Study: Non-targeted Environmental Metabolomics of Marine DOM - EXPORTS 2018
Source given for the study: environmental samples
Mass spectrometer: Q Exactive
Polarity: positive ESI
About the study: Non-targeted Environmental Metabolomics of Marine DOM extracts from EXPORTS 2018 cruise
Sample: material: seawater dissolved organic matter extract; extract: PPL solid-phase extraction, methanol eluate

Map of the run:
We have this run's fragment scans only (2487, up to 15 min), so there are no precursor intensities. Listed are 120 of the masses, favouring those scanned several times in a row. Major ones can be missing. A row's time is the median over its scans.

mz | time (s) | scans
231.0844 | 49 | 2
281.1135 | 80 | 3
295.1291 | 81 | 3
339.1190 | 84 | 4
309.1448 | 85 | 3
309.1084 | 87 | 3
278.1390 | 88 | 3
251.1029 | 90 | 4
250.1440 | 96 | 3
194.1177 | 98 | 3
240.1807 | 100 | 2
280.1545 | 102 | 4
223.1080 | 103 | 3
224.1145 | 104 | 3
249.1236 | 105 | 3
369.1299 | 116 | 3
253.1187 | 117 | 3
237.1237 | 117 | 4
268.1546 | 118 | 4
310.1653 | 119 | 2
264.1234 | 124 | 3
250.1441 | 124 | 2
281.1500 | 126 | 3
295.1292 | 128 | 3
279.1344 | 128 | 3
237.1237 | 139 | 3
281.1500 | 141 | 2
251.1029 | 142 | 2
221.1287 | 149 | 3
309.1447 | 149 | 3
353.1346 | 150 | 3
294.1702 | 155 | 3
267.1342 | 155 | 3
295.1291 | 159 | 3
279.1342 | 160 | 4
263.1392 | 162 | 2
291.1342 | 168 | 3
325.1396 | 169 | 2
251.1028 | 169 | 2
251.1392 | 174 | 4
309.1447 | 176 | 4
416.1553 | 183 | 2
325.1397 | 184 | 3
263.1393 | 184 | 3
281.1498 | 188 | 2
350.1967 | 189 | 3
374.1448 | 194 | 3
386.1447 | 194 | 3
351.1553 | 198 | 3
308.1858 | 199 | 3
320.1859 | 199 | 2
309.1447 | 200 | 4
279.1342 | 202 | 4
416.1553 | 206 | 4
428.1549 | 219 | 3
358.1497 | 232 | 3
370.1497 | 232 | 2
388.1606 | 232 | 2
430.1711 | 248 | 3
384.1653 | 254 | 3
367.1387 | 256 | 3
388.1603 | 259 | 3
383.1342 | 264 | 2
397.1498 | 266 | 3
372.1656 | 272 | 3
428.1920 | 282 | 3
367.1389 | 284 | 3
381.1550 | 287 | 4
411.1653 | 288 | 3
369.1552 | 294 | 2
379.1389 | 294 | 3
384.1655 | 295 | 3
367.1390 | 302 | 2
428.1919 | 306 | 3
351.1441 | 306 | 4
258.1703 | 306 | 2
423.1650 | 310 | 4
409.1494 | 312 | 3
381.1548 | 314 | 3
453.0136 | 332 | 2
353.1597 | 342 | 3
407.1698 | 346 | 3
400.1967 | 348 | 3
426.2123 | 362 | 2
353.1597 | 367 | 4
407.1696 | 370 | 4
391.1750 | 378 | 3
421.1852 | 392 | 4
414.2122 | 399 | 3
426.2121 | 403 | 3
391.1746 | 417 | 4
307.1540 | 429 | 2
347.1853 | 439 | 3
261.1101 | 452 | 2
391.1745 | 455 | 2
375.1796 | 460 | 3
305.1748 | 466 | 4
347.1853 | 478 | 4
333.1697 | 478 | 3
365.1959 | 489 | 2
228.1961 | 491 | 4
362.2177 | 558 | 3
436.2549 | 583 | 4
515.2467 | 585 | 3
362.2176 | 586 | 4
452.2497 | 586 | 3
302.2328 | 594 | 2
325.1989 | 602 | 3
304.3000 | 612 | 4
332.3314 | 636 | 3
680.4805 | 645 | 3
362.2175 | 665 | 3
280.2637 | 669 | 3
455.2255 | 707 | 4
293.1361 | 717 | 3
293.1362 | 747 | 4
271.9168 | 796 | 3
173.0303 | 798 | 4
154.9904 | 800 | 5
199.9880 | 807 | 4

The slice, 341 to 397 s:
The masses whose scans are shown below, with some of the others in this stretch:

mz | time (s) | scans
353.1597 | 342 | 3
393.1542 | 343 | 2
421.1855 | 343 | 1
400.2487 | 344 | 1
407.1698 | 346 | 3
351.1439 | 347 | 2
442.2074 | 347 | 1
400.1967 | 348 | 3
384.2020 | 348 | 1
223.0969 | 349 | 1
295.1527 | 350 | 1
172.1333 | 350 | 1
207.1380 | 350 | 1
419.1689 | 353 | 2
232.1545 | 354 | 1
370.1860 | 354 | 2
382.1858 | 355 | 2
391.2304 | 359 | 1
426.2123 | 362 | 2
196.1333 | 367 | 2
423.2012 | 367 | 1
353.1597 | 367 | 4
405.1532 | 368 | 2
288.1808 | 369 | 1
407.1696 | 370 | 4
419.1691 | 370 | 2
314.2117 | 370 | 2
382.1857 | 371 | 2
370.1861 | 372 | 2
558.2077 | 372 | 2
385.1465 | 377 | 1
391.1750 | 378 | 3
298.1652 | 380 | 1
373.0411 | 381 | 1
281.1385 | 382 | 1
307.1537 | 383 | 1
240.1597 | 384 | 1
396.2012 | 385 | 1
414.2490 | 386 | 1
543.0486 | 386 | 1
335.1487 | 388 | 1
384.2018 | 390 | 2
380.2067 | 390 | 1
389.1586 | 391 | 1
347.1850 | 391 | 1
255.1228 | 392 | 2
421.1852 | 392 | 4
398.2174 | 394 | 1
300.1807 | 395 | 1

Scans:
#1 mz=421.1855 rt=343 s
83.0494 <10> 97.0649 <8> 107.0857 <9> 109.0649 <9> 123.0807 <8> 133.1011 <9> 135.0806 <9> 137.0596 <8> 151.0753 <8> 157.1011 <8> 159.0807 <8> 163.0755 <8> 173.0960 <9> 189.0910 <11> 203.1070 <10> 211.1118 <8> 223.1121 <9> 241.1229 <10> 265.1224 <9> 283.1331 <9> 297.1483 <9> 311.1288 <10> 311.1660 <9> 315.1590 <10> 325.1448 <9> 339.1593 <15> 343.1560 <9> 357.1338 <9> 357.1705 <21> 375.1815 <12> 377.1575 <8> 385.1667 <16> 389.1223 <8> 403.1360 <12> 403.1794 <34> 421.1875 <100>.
Best ion formula, uncertain: C22H29O8+. Confidence 0.81.
Peaks: 83.0494 = C5H7O+ | 97.0649 = C6H9O+ | 107.0857 = C8H11+ | 109.0649 = C7H9O+ | 133.1011 = C10H13+ | 135.0806 = C9H11O+ | 137.0596 = C8H9O2+ | 151.0753 = C9H11O2+ | 157.1011 = C12H13+ | 159.0807 = C11H11O+ | 163.0755 = C10H11O2+ | 173.0960 = C12H13O+ | 189.0910 = C12H13O2+ | 203.1070 = C13H15O2+ | 211.1118 = C15H15O+ | 223.1121 = C16H15O+ | 241.1229 = C16H17O2+ | 283.1331 = C18H19O3+ | 297.1483 = C19H21O3+ | 311.1288 = C19H19O4+ | 315.1590 = C19H23O4+ | 325.1448 = C20H21O4+ | 339.1593 = C21H23O4+ | 357.1338 = C20H21O6+ | 357.1705 = C21H25O5+ | 375.1815 = C21H27O6+ | 421.1875 = precursor

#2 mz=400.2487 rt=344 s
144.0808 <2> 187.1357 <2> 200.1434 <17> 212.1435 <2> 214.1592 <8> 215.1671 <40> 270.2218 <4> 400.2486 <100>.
Best ion formula, uncertain: C24H34NO4+. Confidence 0.77.
Peaks: 144.0808 = C10H10N+ | 200.1434 = C14H18N+ | 212.1435 = C15H18N+ | 214.1592 = C15H20N+ | 215.1671 = C15H21N+• | 270.2218 = C19H28N+ | 400.2486 = precursor

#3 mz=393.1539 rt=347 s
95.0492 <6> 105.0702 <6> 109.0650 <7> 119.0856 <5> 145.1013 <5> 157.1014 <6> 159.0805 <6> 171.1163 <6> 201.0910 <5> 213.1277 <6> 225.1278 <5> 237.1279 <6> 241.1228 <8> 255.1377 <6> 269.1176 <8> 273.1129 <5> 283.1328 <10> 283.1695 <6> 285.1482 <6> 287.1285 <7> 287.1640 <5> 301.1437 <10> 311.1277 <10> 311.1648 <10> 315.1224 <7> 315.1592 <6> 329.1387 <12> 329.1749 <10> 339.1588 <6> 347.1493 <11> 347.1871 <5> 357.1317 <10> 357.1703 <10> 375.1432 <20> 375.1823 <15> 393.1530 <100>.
C20H25O8+; most likely C20H24O8 as [M+H]+. No structure assigned. Confidence 0.89.
Peaks: 95.0492 = C6H7O+ | 105.0702 = C8H9+ | 109.0650 = C7H9O+ | 119.0856 = C9H11+ | 145.1013 = C11H13+ | 157.1014 = C12H13+ | 159.0805 = C11H11O+ | 171.1163 = C13H15+ | 201.0910 = C13H13O2+ | 213.1277 = C15H17O+ | 225.1278 = C16H17O+ | 237.1279 = C17H17O+ | 241.1228 = C16H17O2+ | 255.1377 = C17H19O2+ | 269.1176 = C17H17O3+ | 273.1129 = C16H17O4+ | 283.1328 = C18H19O3+ | 285.1482 = C18H21O3+ | 287.1285 = C17H19O4+ | 287.1640 = C18H23O3+ | 301.1437 = C18H21O4+ | 311.1277 = C19H19O4+ | 315.1224 = C18H19O5+ | 315.1592 = C19H23O4+ | 329.1387 = C19H21O5+ | 347.1493 = C19H23O6+ | 375.1432 = C20H23O7+ | 393.1530 = precursor

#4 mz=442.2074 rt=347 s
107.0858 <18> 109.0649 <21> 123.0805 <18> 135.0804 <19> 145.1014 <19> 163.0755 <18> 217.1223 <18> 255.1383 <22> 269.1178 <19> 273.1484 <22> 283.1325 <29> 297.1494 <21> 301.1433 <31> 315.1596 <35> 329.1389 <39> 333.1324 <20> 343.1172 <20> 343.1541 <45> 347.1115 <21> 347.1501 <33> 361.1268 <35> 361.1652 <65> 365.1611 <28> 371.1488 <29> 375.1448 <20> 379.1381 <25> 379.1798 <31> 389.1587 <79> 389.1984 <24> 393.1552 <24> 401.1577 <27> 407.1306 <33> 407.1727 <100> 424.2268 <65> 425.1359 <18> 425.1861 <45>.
C21H32NO9+; most likely C21H28O9 as [M+NH4]+. No structure assigned. Confidence 0.93.
Peaks: 107.0858 = C8H11+ | 109.0649 = C7H9O+ | 135.0804 = C9H11O+ | 145.1014 = C11H13+ | 163.0755 = C10H11O2+ | 217.1223 = C14H17O2+ | 273.1484 = C17H21O3+ | 283.1325 = C18H19O3+ | 297.1494 = C19H21O3+ | 301.1433 = C18H21O4+ | 315.1596 = C19H23O4+ | 329.1389 = C19H21O5+ | 343.1172 = C19H19O6+ | 343.1541 = C20H23O5+ | 347.1501 = C19H23O6+ | 361.1652 = C20H25O6+ | 371.1488 = C21H23O6+ | 375.1448 = C20H23O7+ | 379.1381 = C19H23O8+ | 389.1587 = C21H25O7+ | 393.1552 = C20H25O8+

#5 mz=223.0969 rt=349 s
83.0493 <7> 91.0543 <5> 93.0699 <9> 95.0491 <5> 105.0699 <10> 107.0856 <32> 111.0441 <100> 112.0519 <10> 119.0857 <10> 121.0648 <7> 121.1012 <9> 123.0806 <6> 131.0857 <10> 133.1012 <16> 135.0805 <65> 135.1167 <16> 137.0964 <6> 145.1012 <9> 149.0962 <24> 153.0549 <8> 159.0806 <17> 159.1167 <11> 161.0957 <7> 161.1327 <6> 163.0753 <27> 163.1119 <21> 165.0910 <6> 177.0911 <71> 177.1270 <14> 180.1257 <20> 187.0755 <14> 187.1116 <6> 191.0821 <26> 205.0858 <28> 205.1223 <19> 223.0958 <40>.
C12H15O4+; most likely C12H14O4 as [M+H]+. No structure assigned. Confidence 0.87.
Peaks: 83.0493 = C5H7O+ | 91.0543 = C7H7+ | 93.0699 = C7H9+ | 95.0491 = C6H7O+ | 105.0699 = C8H9+ | 107.0856 = C8H11+ | 111.0441 = C6H7O2+ | 119.0857 = C9H11+ | 121.0648 = C8H9O+ | 121.1012 = C9H13+ | 131.0857 = C10H11+ | 133.1012 = C10H13+ | 135.0805 = C9H11O+ | 135.1167 = C10H15+ | 137.0964 = C9H13O+ | 145.1012 = C11H13+ | 149.0962 = C10H13O+ | 153.0549 = C8H9O3+ | 159.0806 = C11H11O+ | 161.0957 = C11H13O+ | 163.0753 = C10H11O2+ | 165.0910 = C10H13O2+ | 177.0911 = C11H13O2+ | 187.0755 = C12H11O2+ | 205.0858 = C12H13O3+ | 223.0958 = precursor

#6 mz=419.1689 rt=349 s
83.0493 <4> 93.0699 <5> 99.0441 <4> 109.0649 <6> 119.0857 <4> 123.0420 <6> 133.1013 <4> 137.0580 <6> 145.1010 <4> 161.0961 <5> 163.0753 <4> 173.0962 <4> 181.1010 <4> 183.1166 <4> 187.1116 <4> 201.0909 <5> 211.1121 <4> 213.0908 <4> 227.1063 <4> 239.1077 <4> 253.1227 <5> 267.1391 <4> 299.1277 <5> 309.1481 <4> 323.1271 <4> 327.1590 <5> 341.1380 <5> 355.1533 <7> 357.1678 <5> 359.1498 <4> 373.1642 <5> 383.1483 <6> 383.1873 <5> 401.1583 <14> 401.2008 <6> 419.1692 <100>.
Best ion formula, uncertain: C22H27O8+. This scan alone may not settle the call. Confidence 0.69.
Peaks: 83.0493 = C5H7O+ | 93.0699 = C7H9+ | 99.0441 = C5H7O2+ | 109.0649 = C7H9O+ | 119.0857 = C9H11+ | 133.1013 = C10H13+ | 145.1010 = C11H13+ | 161.0961 = C11H13O+ | 163.0753 = C10H11O2+ | 173.0962 = C12H13O+ | 181.1010 = C14H13+ | 183.1166 = C14H15+ | 187.1116 = C13H15O+ | 201.0909 = C13H13O2+ | 211.1121 = C15H15O+ | 213.0908 = C14H13O2+ | 227.1063 = C15H15O2+ | 239.1077 = C16H15O2+ | 253.1227 = C17H17O2+ | 267.1391 = C18H19O2+ | 299.1277 = C18H19O4+ | 309.1481 = C20H21O3+ | 323.1271 = C20H19O4+ | 327.1590 = C20H23O4+ | 341.1380 = C20H21O5+ | 355.1533 = C21H23O5+ | 359.1498 = C20H23O6+ | 373.1642 = C21H25O6+ | 383.1483 = C22H23O6+ | 419.1692 = precursor

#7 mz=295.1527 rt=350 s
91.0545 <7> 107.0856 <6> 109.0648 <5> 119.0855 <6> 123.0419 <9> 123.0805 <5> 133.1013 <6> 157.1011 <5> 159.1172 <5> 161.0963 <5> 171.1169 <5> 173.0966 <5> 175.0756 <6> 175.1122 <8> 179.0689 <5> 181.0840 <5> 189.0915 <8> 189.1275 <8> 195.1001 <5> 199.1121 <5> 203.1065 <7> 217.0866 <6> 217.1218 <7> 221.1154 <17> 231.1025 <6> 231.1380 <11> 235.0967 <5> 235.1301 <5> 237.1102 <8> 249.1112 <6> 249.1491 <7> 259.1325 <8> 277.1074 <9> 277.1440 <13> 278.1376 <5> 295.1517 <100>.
Best ion formula, uncertain: C14H24NaO5+. This scan alone may not settle the call. Confidence 0.73.
Peaks: 91.0545 = C7H7+ | 107.0856 = C8H11+ | 109.0648 = C7H9O+ | 119.0855 = C9H11+ | 123.0419 = C5H8NaO2+ | 133.1013 = C10H13+ | 157.1011 = C12H13+ | 159.1172 = C12H15+ | 161.0963 = C11H13O+ | 171.1169 = C13H15+ | 173.0966 = C12H13O+ | 175.0756 = C11H11O2+ | 175.1122 = C12H15O+ | 179.0689 = C8H12NaO3+ | 181.0840 = C8H14NaO3+ | 189.0915 = C12H13O2+ | 189.1275 = C13H17O+ | 195.1001 = C9H16NaO3+ | 199.1121 = C14H15O+ | 203.1065 = C13H15O2+ | 217.1218 = C14H17O2+ | 221.1154 = C11H18NaO3+ | 235.1301 = C12H20NaO3+ | 237.1102 = C11H18NaO4+ | 295.1517 = precursor

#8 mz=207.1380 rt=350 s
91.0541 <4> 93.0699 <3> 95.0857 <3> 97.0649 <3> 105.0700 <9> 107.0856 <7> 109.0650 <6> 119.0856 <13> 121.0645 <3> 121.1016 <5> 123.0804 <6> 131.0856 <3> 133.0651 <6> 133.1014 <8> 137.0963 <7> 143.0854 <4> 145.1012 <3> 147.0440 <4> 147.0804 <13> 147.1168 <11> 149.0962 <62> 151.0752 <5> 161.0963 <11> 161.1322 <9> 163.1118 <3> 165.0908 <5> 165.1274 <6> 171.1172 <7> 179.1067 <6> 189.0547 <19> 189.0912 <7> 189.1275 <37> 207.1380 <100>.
C13H19O2+; most likely C13H18O2 as [M+H]+. No structure assigned. Confidence 0.78.
Structure candidates for C13H18O2 [M+H]+, most likely first: 4-Oxo-b-ionone, CC(=O)C=CC1=C(C)C(=O)CCC1(C)C: 0.07 | CC1=CCC2(O1)C(C)=CC(=O)CC2(C)C: 0.06 | 3,5,5-trimethyl-4-[(E)-3-oxobut-1-enyl]cyclohex-3-en-1-one, CC(=O)C=CC1=C(C)CC(=O)CC1(C)C: 0.05 | other: 0.82
Peaks: 91.0541 = C7H7+ | 93.0699 = C7H9+ | 95.0857 = C7H11+ | 97.0649 = C6H9O+ | 105.0700 = C8H9+ | 107.0856 = C8H11+ | 109.0650 = C7H9O+ | 119.0856 = C9H11+ | 121.0645 = C8H9O+ | 121.1016 = C9H13+ | 131.0856 = C10H11+ | 133.0651 = C9H9O+ | 133.1014 = C10H13+ | 137.0963 = C9H13O+ | 143.0854 = C11H11+ | 145.1012 = C11H13+ | 147.0804 = C10H11O+ | 147.1168 = C11H15+ | 149.0962 = C10H13O+ | 151.0752 = C9H11O2+ | 161.0963 = C11H13O+ | 161.1322 = C12H17+ | 163.1118 = C11H15O+ | 165.0908 = C10H13O2+ | 165.1274 = C11H17O+ | 171.1172 = C13H15+ | 179.1067 = C11H15O2+ | 189.1275 = C13H17O+ | 207.1380 = precursor

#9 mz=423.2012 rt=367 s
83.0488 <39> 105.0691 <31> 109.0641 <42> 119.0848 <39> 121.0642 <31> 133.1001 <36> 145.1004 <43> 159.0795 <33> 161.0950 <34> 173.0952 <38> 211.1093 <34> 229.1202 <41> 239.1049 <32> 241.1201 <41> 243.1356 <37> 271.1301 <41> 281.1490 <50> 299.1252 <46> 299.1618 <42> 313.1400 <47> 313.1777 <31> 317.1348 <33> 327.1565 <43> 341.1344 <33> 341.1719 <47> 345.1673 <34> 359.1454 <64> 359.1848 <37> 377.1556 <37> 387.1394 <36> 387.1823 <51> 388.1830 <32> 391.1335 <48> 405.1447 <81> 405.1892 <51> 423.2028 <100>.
Best ion formula, uncertain: C22H31O8+. This ion alone may not settle the call.

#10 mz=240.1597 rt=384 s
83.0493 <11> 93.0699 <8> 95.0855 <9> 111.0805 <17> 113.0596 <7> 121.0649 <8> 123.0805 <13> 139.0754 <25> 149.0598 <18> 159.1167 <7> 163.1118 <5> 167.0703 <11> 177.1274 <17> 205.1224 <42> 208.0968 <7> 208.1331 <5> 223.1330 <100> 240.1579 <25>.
Ion formula C13H22NO3+; adduct and structure open. Confidence 1.00.
Peaks: 83.0493 = C5H7O+ | 93.0699 = C7H9+ | 95.0855 = C7H11+ | 111.0805 = C7H11O+ | 113.0596 = C6H9O2+ | 121.0649 = C8H9O+ | 139.0754 = C8H11O2+ | 159.1167 = C12H15+ | 163.1118 = C11H15O+ | 167.0703 = C9H11O3+ | 177.1274 = C12H17O+ | 205.1224 = C13H17O2+ | 208.1331 = C12H18NO2+ | 223.1330 = C13H19O3+ | 240.1579 = precursor

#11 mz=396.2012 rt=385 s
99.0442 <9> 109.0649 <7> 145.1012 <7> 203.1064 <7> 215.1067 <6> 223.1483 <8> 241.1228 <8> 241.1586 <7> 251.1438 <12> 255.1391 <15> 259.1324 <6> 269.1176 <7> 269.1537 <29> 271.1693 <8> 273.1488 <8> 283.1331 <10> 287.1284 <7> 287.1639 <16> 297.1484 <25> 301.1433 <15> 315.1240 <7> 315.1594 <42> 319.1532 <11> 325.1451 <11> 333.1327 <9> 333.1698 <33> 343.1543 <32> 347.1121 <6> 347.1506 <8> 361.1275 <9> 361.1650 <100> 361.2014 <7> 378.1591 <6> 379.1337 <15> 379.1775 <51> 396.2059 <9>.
C20H30NO7+; most likely C20H26O7 as [M+NH4]+. No structure assigned. Confidence 0.97.
Peaks: 99.0442 = C5H7O2+ | 109.0649 = C7H9O+ | 145.1012 = C11H13+ | 203.1064 = C13H15O2+ | 215.1067 = C14H15O2+ | 223.1483 = C17H19+ | 241.1586 = C17H21O+ | 251.1438 = C18H19O+ | 255.1391 = C17H19O2+ | 259.1324 = C16H19O3+ | 269.1176 = C17H17O3+ | 269.1537 = C18H21O2+ | 271.1693 = C18H23O2+ | 273.1488 = C17H21O3+ | 283.1331 = C18H19O3+ | 287.1284 = C17H19O4+ | 287.1639 = C18H23O3+ | 297.1484 = C19H21O3+ | 301.1433 = C18H21O4+ | 315.1240 = C18H19O5+ | 315.1594 = C19H23O4+ | 333.1327 = C18H21O6+ | 333.1698 = C19H25O5+ | 343.1543 = C20H23O5+ | 361.1650 = C20H25O6+ | 396.2059 = precursor

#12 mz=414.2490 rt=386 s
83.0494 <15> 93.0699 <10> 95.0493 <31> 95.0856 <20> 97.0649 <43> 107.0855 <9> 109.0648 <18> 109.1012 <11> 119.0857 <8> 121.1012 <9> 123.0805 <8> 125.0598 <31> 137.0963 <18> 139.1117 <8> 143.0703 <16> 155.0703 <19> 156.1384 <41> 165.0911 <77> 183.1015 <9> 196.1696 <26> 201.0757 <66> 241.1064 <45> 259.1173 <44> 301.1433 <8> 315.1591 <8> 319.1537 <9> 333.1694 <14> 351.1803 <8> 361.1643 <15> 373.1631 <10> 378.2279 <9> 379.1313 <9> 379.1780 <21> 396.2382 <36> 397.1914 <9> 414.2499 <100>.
Ion formula C21H36NO7+; adduct and structure open. Confidence 1.00.
Peaks: 83.0494 = C5H7O+ | 93.0699 = C7H9+ | 95.0493 = C6H7O+ | 95.0856 = C7H11+ | 97.0649 = C6H9O+ | 107.0855 = C8H11+ | 109.0648 = C7H9O+ | 109.1012 = C8H13+ | 119.0857 = C9H11+ | 121.1012 = C9H13+ | 125.0598 = C7H9O2+ | 137.0963 = C9H13O+ | 139.1117 = C9H15O+ | 143.0703 = C7H11O3+ | 155.0703 = C8H11O3+ | 156.1384 = C9H18NO+ | 165.0911 = C10H13O2+ | 183.1015 = C10H15O3+ | 196.1696 = C12H22NO+ | 201.0757 = C9H13O5+ | 241.1064 = C12H17O5+ | 259.1173 = C12H19O6+ | 301.1433 = C18H21O4+ | 315.1591 = C19H23O4+ | 319.1537 = C18H23O5+ | 333.1694 = C19H25O5+ | 351.1803 = C19H27O6+ | 378.2279 = C21H32NO5+ | 396.2382 = C21H34NO6+ | 414.2499 = precursor

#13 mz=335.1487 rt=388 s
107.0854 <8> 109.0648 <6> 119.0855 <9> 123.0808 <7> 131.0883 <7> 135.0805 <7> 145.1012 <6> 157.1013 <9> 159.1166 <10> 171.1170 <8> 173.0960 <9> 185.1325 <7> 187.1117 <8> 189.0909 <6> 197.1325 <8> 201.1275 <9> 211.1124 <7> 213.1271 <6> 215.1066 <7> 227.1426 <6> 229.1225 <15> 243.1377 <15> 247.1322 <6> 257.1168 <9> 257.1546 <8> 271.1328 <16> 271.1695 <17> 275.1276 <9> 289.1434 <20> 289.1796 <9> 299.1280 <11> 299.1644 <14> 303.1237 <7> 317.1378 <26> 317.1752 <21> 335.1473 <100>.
Ion formula C18H23O6+; adduct and structure open. Confidence 0.99.
Peaks: 107.0854 = C8H11+ | 109.0648 = C7H9O+ | 119.0855 = C9H11+ | 135.0805 = C9H11O+ | 145.1012 = C11H13+ | 157.1013 = C12H13+ | 159.1166 = C12H15+ | 171.1170 = C13H15+ | 173.0960 = C12H13O+ | 185.1325 = C14H17+ | 187.1117 = C13H15O+ | 189.0909 = C12H13O2+ | 197.1325 = C15H17+ | 201.1275 = C14H17O+ | 211.1124 = C15H15O+ | 213.1271 = C15H17O+ | 215.1066 = C14H15O2+ | 227.1426 = C16H19O+ | 229.1225 = C15H17O2+ | 243.1377 = C16H19O2+ | 247.1322 = C15H19O3+ | 257.1168 = C16H17O3+ | 257.1546 = C17H21O2+ | 271.1328 = C17H19O3+ | 275.1276 = C16H19O4+ | 289.1434 = C17H21O4+ | 299.1280 = C18H19O4+ | 303.1237 = C17H19O5+ | 317.1378 = C18H21O5+ | 335.1473 = precursor

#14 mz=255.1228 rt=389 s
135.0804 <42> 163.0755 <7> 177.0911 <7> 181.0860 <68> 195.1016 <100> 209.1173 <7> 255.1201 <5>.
C13H19O5+; most likely C13H18O5 as [M+H]+. No structure assigned. Confidence 0.93.
Peaks: 135.0804 = C9H11O+ | 163.0755 = C10H11O2+ | 177.0911 = C11H13O2+ | 181.0860 = C10H13O3+ | 195.1016 = C11H15O3+ | 209.1173 = C12H17O3+ | 255.1201 = precursor

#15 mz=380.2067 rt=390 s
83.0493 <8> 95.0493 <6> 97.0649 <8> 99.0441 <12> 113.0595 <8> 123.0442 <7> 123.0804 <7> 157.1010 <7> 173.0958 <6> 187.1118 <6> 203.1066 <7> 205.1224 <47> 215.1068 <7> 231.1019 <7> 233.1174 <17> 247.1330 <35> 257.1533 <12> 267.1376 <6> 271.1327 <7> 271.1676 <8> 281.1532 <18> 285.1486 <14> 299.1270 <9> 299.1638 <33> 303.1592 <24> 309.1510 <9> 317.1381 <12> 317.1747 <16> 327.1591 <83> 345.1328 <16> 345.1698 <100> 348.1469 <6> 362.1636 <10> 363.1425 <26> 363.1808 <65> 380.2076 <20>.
C20H30NO6+; most likely C20H26O6 as [M+NH4]+. No structure assigned. Confidence 0.99.
Peaks: 83.0493 = C5H7O+ | 95.0493 = C6H7O+ | 97.0649 = C6H9O+ | 99.0441 = C5H7O2+ | 113.0595 = C6H9O2+ | 123.0442 = C7H7O2+ | 157.1010 = C12H13+ | 173.0958 = C12H13O+ | 187.1118 = C13H15O+ | 203.1066 = C13H15O2+ | 205.1224 = C13H17O2+ | 215.1068 = C14H15O2+ | 231.1019 = C14H15O3+ | 233.1174 = C14H17O3+ | 247.1330 = C15H19O3+ | 257.1533 = C17H21O2+ | 267.1376 = C18H19O2+ | 271.1327 = C17H19O3+ | 281.1532 = C19H21O2+ | 285.1486 = C18H21O3+ | 299.1638 = C19H23O3+ | 303.1592 = C18H23O4+ | 317.1381 = C18H21O5+ | 317.1747 = C19H25O4+ | 327.1591 = C20H23O4+ | 345.1698 = C20H25O5+ | 363.1808 = C20H27O6+ | 380.2076 = precursor

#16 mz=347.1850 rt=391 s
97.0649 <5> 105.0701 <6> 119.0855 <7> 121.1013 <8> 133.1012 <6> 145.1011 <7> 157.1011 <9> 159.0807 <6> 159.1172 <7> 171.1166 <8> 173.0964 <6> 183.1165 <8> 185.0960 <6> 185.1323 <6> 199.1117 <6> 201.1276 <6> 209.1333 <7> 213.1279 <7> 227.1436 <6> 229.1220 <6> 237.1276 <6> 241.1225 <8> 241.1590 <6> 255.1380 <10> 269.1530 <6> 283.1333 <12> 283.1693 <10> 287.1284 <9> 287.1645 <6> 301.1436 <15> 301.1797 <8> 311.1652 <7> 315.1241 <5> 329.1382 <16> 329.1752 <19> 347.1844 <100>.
Ion formula C20H27O5+; adduct and structure open. Confidence 1.00.
Peaks: 97.0649 = C6H9O+ | 105.0701 = C8H9+ | 119.0855 = C9H11+ | 121.1013 = C9H13+ | 133.1012 = C10H13+ | 145.1011 = C11H13+ | 157.1011 = C12H13+ | 159.0807 = C11H11O+ | 159.1172 = C12H15+ | 171.1166 = C13H15+ | 173.0964 = C12H13O+ | 183.1165 = C14H15+ | 185.0960 = C13H13O+ | 185.1323 = C14H17+ | 199.1117 = C14H15O+ | 201.1276 = C14H17O+ | 209.1333 = C16H17+ | 213.1279 = C15H17O+ | 227.1436 = C16H19O+ | 229.1220 = C15H17O2+ | 237.1276 = C17H17O+ | 241.1225 = C16H17O2+ | 241.1590 = C17H21O+ | 255.1380 = C17H19O2+ | 269.1530 = C18H21O2+ | 283.1333 = C18H19O3+ | 283.1693 = C19H23O2+ | 287.1284 = C17H19O4+ | 287.1645 = C18H23O3+ | 301.1436 = C18H21O4+ | 301.1797 = C19H25O3+ | 311.1652 = C20H23O3+ | 329.1752 = C20H25O4+ | 347.1844 = precursor

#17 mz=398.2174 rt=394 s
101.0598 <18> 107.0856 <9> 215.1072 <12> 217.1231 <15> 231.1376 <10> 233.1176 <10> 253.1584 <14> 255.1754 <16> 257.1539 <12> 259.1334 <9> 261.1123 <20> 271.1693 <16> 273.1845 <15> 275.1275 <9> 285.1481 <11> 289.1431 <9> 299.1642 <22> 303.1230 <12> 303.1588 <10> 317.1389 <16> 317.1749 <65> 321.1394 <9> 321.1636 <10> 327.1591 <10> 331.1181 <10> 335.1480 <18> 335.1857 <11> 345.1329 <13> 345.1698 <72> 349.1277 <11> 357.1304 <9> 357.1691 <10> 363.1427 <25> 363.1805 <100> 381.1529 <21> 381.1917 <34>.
C20H32NO7+; most likely C20H28O7 as [M+NH4]+. No structure assigned. Confidence 0.98.
Peaks: 101.0598 = C5H9O2+ | 107.0856 = C8H11+ | 215.1072 = C14H15O2+ | 217.1231 = C14H17O2+ | 231.1376 = C15H19O2+ | 233.1176 = C14H17O3+ | 253.1584 = C18H21O+ | 255.1754 = C18H23O+ | 257.1539 = C17H21O2+ | 271.1693 = C18H23O2+ | 273.1845 = C18H25O2+ | 285.1481 = C18H21O3+ | 289.1431 = C17H21O4+ | 299.1642 = C19H23O3+ | 303.1230 = C17H19O5+ | 303.1588 = C18H23O4+ | 317.1389 = C18H21O5+ | 317.1749 = C19H25O4+ | 327.1591 = C20H23O4+ | 335.1857 = C19H27O5+ | 345.1698 = C20H25O5+ | 363.1805 = C20H27O6+ | 381.1917 = C20H29O7+

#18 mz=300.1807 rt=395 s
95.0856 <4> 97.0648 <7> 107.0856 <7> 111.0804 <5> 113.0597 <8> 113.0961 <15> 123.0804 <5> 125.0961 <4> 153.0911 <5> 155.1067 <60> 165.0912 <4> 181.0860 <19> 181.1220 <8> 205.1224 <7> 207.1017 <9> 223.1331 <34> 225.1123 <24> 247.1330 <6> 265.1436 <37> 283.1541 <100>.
C15H26NO5+; most likely C15H22O5 as [M+NH4]+. No structure assigned. Confidence 0.99.
Peaks: 95.0856 = C7H11+ | 97.0648 = C6H9O+ | 107.0856 = C8H11+ | 111.0804 = C7H11O+ | 113.0597 = C6H9O2+ | 113.0961 = C7H13O+ | 125.0961 = C8H13O+ | 153.0911 = C9H13O2+ | 155.1067 = C9H15O2+ | 165.0912 = C10H13O2+ | 181.0860 = C10H13O3+ | 181.1220 = C11H17O2+ | 205.1224 = C13H17O2+ | 207.1017 = C12H15O3+ | 223.1331 = C13H19O3+ | 225.1123 = C12H17O4+ | 247.1330 = C15H19O3+ | 265.1436 = C15H21O4+ | 283.1541 = C15H23O5+

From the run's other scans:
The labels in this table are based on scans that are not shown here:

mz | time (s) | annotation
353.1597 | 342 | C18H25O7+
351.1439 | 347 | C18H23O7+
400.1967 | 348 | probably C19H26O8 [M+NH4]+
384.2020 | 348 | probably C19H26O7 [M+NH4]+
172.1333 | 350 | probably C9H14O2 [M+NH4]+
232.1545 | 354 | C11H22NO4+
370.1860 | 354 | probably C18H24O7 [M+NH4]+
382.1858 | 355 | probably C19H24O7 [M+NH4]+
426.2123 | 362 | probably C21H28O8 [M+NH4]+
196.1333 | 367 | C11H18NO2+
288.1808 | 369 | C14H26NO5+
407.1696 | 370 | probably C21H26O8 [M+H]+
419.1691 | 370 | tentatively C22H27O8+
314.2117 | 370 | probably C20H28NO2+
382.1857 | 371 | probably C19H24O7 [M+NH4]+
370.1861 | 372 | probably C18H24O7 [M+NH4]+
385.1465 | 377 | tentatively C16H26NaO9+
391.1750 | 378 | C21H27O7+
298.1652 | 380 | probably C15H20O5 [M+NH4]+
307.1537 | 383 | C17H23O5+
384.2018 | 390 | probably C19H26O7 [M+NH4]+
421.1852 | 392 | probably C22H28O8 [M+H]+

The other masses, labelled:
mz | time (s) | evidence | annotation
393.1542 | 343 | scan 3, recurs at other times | probably C20H24O8 [M+H]+ (perhaps background, or a peak's tail)
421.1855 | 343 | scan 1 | tentatively C22H29O8+
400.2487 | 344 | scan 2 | tentatively C24H34NO4+
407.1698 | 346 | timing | probably [M+H-H2O]+ of the molecule that gives 442.2074 (C21H28O9)
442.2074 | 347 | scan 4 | probably C21H28O9 [M+NH4]+
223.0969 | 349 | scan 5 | probably C12H14O4 [M+H]+
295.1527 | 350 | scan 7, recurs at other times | tentatively C14H24NaO5+ (perhaps background, or a peak's tail)
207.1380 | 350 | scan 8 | probably C13H18O2 [M+H]+
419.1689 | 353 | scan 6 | tentatively C22H27O8+
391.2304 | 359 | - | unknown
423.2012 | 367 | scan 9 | tentatively C22H31O8+
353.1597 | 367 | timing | probably [M+H]+ of the molecule that gives 370.1861 (C18H24O7)
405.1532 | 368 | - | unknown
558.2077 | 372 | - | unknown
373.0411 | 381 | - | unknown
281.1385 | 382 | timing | probably [M+H]+ of the molecule that gives 298.1652 (C15H20O5)
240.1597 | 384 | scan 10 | C13H22NO3+
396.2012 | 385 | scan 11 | probably C20H26O7 [M+NH4]+
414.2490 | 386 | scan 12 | C21H36NO7+
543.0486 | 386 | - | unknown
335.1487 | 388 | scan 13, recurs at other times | C18H23O6+ (perhaps background, or a peak's tail)
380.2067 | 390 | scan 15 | probably C20H26O6 [M+NH4]+
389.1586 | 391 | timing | probably [M+Na]+ of the molecule that gives 384.2018 (C19H26O7)
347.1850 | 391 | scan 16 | C20H27O5+
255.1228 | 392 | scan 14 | probably C13H18O5 [M+H]+
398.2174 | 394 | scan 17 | probably C20H28O7 [M+NH4]+
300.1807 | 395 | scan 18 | probably C15H22O5 [M+NH4]+

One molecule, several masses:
- At 347 s, 2 masses probably come from one molecule, C21H28O9: 442.2074 [M+NH4]+ and 407.1698 [M+H-H2O]+.
- At 372 s, 2 masses probably come from one molecule, C18H24O7: 370.1861 [M+NH4]+ and 353.1597 [M+H]+.
- At 380 s, 2 masses probably come from one molecule, C15H20O5: 298.1652 [M+NH4]+ and 281.1385 [M+H]+.
- At 390 s, 2 masses probably come from one molecule, C19H26O7: 384.2018 [M+NH4]+ and 389.1586 [M+Na]+.